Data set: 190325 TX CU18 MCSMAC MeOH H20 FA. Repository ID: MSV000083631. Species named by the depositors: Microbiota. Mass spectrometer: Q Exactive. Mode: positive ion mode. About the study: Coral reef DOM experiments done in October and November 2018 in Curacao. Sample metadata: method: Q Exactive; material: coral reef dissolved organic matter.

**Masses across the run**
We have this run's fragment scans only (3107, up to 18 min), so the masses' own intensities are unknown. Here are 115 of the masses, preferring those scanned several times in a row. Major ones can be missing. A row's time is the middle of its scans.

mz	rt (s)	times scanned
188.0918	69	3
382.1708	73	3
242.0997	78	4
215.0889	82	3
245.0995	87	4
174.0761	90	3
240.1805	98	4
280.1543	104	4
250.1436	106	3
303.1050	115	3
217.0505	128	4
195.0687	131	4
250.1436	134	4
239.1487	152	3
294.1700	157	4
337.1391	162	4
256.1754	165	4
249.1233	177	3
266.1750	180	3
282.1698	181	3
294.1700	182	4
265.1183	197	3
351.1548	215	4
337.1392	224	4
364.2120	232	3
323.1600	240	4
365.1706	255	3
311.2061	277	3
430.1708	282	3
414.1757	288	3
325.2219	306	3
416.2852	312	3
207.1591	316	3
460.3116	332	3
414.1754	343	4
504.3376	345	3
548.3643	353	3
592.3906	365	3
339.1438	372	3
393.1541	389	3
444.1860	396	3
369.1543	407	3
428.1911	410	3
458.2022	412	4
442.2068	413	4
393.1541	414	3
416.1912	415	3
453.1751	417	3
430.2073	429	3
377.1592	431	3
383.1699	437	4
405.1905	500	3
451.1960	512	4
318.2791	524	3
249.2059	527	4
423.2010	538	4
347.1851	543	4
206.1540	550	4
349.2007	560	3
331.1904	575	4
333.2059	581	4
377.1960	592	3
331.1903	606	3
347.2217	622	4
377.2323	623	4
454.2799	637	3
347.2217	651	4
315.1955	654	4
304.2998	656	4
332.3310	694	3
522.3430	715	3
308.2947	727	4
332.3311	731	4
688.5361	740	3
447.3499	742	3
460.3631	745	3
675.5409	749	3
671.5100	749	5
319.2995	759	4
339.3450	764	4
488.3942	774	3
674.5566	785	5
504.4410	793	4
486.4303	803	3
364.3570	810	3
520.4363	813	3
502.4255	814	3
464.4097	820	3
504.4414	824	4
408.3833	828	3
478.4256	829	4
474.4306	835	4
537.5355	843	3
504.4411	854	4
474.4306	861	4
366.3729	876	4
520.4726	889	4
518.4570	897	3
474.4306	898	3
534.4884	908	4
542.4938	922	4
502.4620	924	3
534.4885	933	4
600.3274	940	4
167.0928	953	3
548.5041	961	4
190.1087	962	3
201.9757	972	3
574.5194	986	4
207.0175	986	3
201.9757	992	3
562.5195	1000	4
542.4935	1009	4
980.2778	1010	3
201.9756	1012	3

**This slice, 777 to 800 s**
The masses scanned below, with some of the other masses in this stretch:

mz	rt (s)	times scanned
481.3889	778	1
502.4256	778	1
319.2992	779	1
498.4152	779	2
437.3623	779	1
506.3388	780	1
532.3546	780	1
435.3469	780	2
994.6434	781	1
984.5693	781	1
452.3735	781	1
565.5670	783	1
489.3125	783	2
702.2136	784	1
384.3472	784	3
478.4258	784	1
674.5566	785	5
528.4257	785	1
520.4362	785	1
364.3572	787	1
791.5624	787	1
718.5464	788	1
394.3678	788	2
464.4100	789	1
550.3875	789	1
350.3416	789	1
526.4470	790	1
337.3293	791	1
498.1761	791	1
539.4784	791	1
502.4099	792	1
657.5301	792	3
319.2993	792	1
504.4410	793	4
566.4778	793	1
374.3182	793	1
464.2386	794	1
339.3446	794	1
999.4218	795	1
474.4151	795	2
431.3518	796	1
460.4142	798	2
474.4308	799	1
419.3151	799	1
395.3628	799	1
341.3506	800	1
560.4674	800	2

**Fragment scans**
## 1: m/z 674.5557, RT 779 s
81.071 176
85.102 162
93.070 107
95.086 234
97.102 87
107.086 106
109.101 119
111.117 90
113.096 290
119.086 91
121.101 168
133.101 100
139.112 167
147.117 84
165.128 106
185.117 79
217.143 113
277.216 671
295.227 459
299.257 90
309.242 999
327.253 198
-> Ion C38H76NO8+, likely [M+NH4]+ of C38H72O8; structure open. Confidence 0.96.
Peak assignments:
81.071 C6H9+
85.102 C6H13+
93.070 C7H9+
95.086 C7H11+
97.102 C7H13+
107.086 C8H11+
109.101 C8H13+
111.117 C8H15+
113.096 C7H13O+
119.086 C9H11+
121.101 C9H13+
133.101 C10H13+
139.112 C9H15O+
147.117 C11H15+
165.128 C11H17O+
185.117 C10H17O3+
277.216 C18H29O2+
295.227 C18H31O3+
309.242 C19H33O3+
327.253 C19H35O4+

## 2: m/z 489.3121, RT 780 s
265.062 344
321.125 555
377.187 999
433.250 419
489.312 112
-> Ion C29H46O4P+, likely [M+H]+ of C29H45O4P; structure open.

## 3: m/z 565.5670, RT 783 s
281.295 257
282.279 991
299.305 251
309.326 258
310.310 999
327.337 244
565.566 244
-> Ion formula C36H73N2O2+; adduct and structure open. Confidence 1.00. Class: Fatty Acyls.
Peak assignments:
281.295 C18H37N2+
282.279 C18H36NO+
309.326 C20H41N2+
565.566 C36H73N2O2+ (precursor)

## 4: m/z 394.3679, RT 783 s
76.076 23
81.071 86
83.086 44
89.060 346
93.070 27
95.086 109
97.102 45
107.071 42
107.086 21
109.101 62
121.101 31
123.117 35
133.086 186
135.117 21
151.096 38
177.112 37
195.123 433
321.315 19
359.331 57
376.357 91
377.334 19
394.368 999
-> Precursor loses H2O to 376.357, H2O + NH3 to 359.331. Low-mass fragments fit 133.086 C6H13O3+, 123.117 C9H15+, 121.101 C9H13+, 109.101 C8H13+, 107.071 C4H11O3+, 97.102 C7H13+, 95.086 C7H11+, 93.070 C7H9+, 89.060 C4H9O2+, 83.086 C6H11+, 81.071 C6H9+, 76.076 C3H10NO+. Formula: undetermined. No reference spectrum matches.

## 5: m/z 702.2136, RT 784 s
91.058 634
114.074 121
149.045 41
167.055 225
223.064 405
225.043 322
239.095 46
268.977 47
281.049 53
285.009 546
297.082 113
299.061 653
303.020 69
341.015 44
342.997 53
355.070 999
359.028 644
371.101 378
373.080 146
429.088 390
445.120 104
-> Likely siloxane background ion. Confidence 0.95.

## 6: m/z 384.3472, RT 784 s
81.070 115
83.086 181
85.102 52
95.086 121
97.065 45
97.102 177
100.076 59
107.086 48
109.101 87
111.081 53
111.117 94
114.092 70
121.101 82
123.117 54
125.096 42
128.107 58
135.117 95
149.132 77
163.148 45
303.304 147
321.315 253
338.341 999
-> Ion formula C23H46NO3+; adduct and structure open.

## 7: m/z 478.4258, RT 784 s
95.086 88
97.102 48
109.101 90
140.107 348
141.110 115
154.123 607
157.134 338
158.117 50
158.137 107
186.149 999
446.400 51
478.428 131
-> Ion C30H56NO3+, likely [M+H]+ of C30H55NO3; structure open. Confidence 0.83.
Peak assignments:
95.086 C7H11+
97.102 C7H13+
109.101 C8H13+
140.107 C8H14NO+
154.123 C9H16NO+
158.117 C8H16NO2+
186.149 C10H20NO2+
446.400 C29H52NO2+ (CH4O lost)
478.428 C30H56NO3+ (precursor)
Candidates for C30H55NO3 [M+H]+, with the chance of each:
CCCCCCCCC=CCCCCCCCCCC(=O)NCC1(CC(=O)OC)CCCCC1 (in silico) (0.14)
not listed (0.86)

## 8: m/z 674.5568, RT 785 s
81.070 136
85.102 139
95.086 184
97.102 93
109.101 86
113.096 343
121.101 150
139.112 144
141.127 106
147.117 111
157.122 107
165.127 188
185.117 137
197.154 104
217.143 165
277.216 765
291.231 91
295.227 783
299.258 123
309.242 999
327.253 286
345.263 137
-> Ion C38H76NO8+, likely [M+NH4]+ of C38H72O8; structure open. Confidence 0.97.
Peak assignments:
81.070 C6H9+
85.102 C6H13+
95.086 C7H11+
97.102 C7H13+
109.101 C8H13+
113.096 C7H13O+
121.101 C9H13+
139.112 C9H15O+
141.127 C9H17O+
147.117 C11H15+
157.122 C9H17O2+
165.127 C11H17O+
185.117 C10H17O3+
197.154 C12H21O2+
217.143 C11H21O4+
277.216 C18H29O2+
295.227 C18H31O3+

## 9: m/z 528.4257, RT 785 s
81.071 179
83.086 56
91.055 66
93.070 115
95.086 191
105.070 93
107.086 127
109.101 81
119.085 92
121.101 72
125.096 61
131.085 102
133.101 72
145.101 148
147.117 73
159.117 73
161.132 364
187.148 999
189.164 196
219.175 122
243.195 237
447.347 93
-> Best ion formula, uncertain: C30H58NO6+. Confidence 0.84.
Peak assignments:
81.071 C6H9+
83.086 C6H11+
91.055 C7H7+
93.070 C7H9+
95.086 C7H11+
105.070 C8H9+
107.086 C8H11+
109.101 C8H13+
119.085 C9H11+
121.101 C9H13+
125.096 C8H13O+
131.085 C10H11+
133.101 C10H13+
145.101 C11H13+
147.117 C11H15+
159.117 C12H15+
161.132 C12H17+
187.148 C14H19+
189.164 C14H21+
219.175 C15H23O+
243.195 C14H27O3+
447.347 C28H47O4+

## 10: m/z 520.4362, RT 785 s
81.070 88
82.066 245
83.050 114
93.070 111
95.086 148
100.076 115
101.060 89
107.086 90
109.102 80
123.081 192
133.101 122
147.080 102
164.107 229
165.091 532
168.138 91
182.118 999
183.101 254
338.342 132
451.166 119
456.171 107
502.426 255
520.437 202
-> Best ion formula, uncertain: C32H58NO4+. Confidence 0.81.
Peak assignments:
81.070 C6H9+
82.066 C5H8N+
83.050 C5H7O+
93.070 C7H9+
95.086 C7H11+
100.076 C5H10NO+
101.060 C5H9O2+
107.086 C8H11+
109.102 C8H13+
123.081 C8H11O+
133.101 C10H13+
147.080 C10H11O+
164.107 C10H14NO+
165.091 C10H13O2+
168.138 C10H18NO+
182.118 C10H16NO2+
183.101 C10H15O3+
338.342 C22H44NO+
502.426 C32H56NO3+ (H2O lost)
520.437 C32H58NO4+ (precursor)

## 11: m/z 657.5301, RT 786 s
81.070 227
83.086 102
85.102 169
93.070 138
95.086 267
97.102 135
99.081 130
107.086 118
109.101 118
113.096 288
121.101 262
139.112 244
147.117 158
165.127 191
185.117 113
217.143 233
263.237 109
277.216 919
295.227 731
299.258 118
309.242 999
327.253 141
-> Best ion formula, uncertain: C38H73O8+. Confidence 0.57.
Peak assignments:
81.070 C6H9+
83.086 C6H11+
85.102 C6H13+
93.070 C7H9+
95.086 C7H11+
97.102 C7H13+
99.081 C6H11O+
107.086 C8H11+
109.101 C8H13+
113.096 C7H13O+
121.101 C9H13+
139.112 C9H15O+
147.117 C11H15+
165.127 C11H17O+
185.117 C10H17O3+
217.143 C11H21O4+
263.237 C18H31O+
277.216 C18H29O2+
295.227 C18H31O3+

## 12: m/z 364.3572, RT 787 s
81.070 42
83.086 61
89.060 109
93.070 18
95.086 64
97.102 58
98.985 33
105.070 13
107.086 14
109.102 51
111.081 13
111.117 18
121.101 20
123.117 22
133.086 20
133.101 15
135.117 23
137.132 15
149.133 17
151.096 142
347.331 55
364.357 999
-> Ion formula C24H46NO+; adduct and structure open. Confidence 1.00.
Peak assignments:
81.070 C6H9+
83.086 C6H11+
93.070 C7H9+
95.086 C7H11+
97.102 C7H13+
105.070 C8H9+
107.086 C8H11+
109.102 C8H13+
111.081 C7H11O+
111.117 C8H15+
121.101 C9H13+
123.117 C9H15+
133.101 C10H13+
135.117 C10H15+
137.132 C10H17+
149.133 C11H17+
347.331 C24H43O+ (NH3 lost)
364.357 C24H46NO+ (precursor)

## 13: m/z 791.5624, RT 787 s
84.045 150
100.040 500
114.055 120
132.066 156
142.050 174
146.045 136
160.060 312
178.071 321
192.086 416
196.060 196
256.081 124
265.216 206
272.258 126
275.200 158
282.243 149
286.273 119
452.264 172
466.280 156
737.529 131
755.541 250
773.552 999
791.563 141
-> Low-mass fragments fit 142.050 C6H8NO3+, 132.066 C5H10NO3+, 114.055 C5H8NO2+, 100.040 C4H6NO2+, 84.045 C4H6NO+. Formula: undetermined. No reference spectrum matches.

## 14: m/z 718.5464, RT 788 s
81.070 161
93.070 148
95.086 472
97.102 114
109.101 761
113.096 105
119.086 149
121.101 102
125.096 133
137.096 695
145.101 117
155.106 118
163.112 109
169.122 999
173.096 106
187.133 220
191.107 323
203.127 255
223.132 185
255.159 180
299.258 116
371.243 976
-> Low-mass fragments fit 173.096 C12H13O+, 169.122 C10H17O2+, 163.112 C11H15O+, 145.101 C11H13+, 137.096 C9H13O+, 125.096 C8H13O+, 121.101 C9H13+, 119.086 C9H11+, 113.096 C7H13O+, 109.101 C8H13+, 97.102 C7H13+, 95.086 C7H11+, 93.070 C7H9+, 81.070 C6H9+. Formula: undetermined. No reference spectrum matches.

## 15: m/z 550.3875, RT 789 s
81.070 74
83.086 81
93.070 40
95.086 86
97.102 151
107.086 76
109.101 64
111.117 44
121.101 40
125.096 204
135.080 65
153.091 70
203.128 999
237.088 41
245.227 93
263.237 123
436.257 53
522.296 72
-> Low-mass fragments fit 135.080 C9H11O+, 125.096 C8H13O+, 109.101 C8H13+, 107.086 C8H11+, 97.102 C7H13+, 95.086 C7H11+, 83.086 C6H11+, 81.070 C6H9+. Tentative formulas, best first: C28H57NO7P+, score 0.31; C35H52NO4+, score 0.09. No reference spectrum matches.

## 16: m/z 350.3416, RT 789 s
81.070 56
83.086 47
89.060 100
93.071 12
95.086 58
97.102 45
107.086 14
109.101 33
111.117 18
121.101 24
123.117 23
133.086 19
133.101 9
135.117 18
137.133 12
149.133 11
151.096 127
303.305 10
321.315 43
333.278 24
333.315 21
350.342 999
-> Ion formula C23H44NO+; adduct and structure open. Confidence 0.96.
Peak assignments:
81.070 C6H9+
83.086 C6H11+
93.071 C7H9+
95.086 C7H11+
97.102 C7H13+
107.086 C8H11+
109.101 C8H13+
111.117 C8H15+
121.101 C9H13+
123.117 C9H15+
133.101 C10H13+
135.117 C10H15+
137.133 C10H17+
149.133 C11H17+
303.305 C22H39+ (CH5NO lost)
321.315 C22H41O+ (CH3N lost)
333.315 C23H41O+ (NH3 lost)
350.342 C23H44NO+ (precursor)

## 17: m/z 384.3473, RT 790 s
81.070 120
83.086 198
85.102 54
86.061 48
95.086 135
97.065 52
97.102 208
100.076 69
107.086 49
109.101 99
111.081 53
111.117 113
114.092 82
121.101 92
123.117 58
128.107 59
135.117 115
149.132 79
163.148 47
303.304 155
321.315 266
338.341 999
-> Ion formula C23H46NO3+; adduct and structure open.

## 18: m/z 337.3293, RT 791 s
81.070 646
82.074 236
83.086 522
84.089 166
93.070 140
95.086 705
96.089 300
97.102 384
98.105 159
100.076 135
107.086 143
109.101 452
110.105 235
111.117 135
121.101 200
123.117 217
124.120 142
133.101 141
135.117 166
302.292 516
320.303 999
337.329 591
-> Ion formula C22H42NO+; adduct and structure open. The selected precursor is its M+1 isotope peak. Confidence 0.93.

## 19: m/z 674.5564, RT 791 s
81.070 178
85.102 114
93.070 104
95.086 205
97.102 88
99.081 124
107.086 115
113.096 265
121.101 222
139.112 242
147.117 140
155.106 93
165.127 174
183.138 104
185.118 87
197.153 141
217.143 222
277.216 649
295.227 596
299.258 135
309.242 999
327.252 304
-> Ion C38H76NO8+, likely [M+NH4]+ of C38H72O8; structure open. Confidence 0.96.
Peak assignments:
81.070 C6H9+
85.102 C6H13+
93.070 C7H9+
95.086 C7H11+
97.102 C7H13+
99.081 C6H11O+
107.086 C8H11+
113.096 C7H13O+
121.101 C9H13+
139.112 C9H15O+
147.117 C11H15+
155.106 C9H15O2+
165.127 C11H17O+
183.138 C11H19O2+
185.118 C10H17O3+
197.153 C12H21O2+
217.143 C11H21O4+
295.227 C18H31O3+

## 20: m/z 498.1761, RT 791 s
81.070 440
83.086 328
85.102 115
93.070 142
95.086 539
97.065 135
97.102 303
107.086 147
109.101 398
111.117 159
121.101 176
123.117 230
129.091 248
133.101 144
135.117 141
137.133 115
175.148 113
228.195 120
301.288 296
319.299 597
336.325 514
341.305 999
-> Low-mass fragments fit 137.133 C10H17+, 135.117 C10H15+, 129.091 C7H13O2+, 123.117 C9H15+, 121.101 C9H13+, 111.117 C8H15+, 109.101 C8H13+, 107.086 C8H11+, 97.102 C7H13+, 97.065 C6H9O+, 95.086 C7H11+, 93.070 C7H9+, 85.102 C6H13+, 83.086 C6H11+, 81.070 C6H9+. Formula: undetermined. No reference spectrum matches.

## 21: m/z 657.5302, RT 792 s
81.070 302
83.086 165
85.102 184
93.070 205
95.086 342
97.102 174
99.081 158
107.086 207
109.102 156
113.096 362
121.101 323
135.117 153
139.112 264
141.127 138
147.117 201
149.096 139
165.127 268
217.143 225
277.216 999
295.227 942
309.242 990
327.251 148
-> Best ion formula, uncertain: C38H73O8+. Confidence 0.57.
Peak assignments:
81.070 C6H9+
83.086 C6H11+
85.102 C6H13+
93.070 C7H9+
95.086 C7H11+
97.102 C7H13+
99.081 C6H11O+
107.086 C8H11+
109.102 C8H13+
113.096 C7H13O+
121.101 C9H13+
135.117 C10H15+
139.112 C9H15O+
141.127 C9H17O+
147.117 C11H15+
149.096 C10H13O+
165.127 C11H17O+
217.143 C11H21O4+
277.216 C18H29O2+
295.227 C18H31O3+

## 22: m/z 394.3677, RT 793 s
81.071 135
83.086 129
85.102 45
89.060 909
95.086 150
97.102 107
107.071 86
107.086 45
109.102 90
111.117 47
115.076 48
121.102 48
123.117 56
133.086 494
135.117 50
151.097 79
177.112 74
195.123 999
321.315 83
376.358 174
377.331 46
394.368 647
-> Precursor loses H2O to 376.358. Low-mass fragments fit 151.097 C6H15O4+, 133.086 C6H13O3+, 123.117 C9H15+, 109.102 C8H13+, 107.071 C4H11O3+, 97.102 C7H13+, 95.086 C7H11+, 89.060 C4H9O2+, 83.086 C6H11+. Formula: undetermined. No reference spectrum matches.

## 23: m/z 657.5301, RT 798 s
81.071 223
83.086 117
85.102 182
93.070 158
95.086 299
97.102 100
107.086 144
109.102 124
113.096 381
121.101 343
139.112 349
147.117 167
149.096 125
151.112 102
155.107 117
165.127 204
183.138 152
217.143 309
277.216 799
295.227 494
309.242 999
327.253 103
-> Best ion formula, uncertain: C38H73O8+. Confidence 0.57.
Peak assignments:
81.071 C6H9+
83.086 C6H11+
85.102 C6H13+
93.070 C7H9+
95.086 C7H11+
97.102 C7H13+
107.086 C8H11+
109.102 C8H13+
113.096 C7H13O+
121.101 C9H13+
139.112 C9H15O+
147.117 C11H15+
149.096 C10H13O+
151.112 C10H15O+
155.107 C9H15O2+
165.127 C11H17O+
183.138 C11H19O2+
217.143 C11H21O4+
277.216 C18H29O2+
295.227 C18H31O3+
309.242 C19H33O3+
327.253 C19H35O4+

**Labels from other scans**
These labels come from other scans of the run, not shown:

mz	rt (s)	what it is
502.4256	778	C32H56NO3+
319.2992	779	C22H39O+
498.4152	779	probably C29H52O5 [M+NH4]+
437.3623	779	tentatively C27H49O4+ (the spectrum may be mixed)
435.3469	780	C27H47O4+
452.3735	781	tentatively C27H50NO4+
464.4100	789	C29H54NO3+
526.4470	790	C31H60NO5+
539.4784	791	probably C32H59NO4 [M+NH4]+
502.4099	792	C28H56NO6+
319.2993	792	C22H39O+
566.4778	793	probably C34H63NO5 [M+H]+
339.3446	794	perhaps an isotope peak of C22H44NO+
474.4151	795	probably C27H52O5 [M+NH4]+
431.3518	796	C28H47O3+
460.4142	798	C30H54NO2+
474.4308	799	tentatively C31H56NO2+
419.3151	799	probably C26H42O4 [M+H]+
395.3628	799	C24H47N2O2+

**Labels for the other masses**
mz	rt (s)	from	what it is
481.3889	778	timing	probably [M+H]+ of the molecule that gives 498.4152 (C29H52O5)
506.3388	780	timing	probably [M+NH4]+ of the molecule that gives 489.3125 (C29H45O4P)
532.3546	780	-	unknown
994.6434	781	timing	probably [2M+NH4]+ of the molecule that gives 489.3125 (C29H45O4P)
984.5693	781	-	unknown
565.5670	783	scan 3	C36H73N2O2+
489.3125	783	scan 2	probably C29H45O4P [M+H]+
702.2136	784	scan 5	probably a siloxane background ion
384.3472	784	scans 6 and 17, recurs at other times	probably C23H46NO3+ (perhaps background, or a peak's tail)
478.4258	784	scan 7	probably C30H55NO3 [M+H]+
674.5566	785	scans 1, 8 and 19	probably C38H72O8 [M+NH4]+
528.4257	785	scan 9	tentatively C30H58NO6+
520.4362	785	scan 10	tentatively C32H58NO4+
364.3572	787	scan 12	C24H46NO+
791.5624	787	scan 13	unknown
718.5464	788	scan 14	unknown
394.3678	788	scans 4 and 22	unknown
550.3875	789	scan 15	unknown
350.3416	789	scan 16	C23H44NO+
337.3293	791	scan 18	perhaps an isotope peak of C22H42NO+
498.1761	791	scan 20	unknown
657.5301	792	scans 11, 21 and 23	tentatively C38H73O8+
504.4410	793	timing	probably [M+H-H2O]+ of the molecule that gives 539.4784 (C32H59NO4)
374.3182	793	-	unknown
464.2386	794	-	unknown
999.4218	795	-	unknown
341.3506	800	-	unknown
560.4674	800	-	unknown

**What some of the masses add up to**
- At 779 s, 2 masses probably come from one molecule, C29H52O5: 498.4152 [M+NH4]+ and 481.3889 [M+H]+.
- At 783 s, 3 masses probably come from one molecule, C29H45O4P: 489.3125 [M+H]+, 506.3388 [M+NH4]+ and 994.6434 [2M+NH4]+.
- At 791 s, 2 masses probably come from one molecule, C32H59NO4: 539.4784 [M+NH4]+ and 504.4410 [M+H-H2O]+.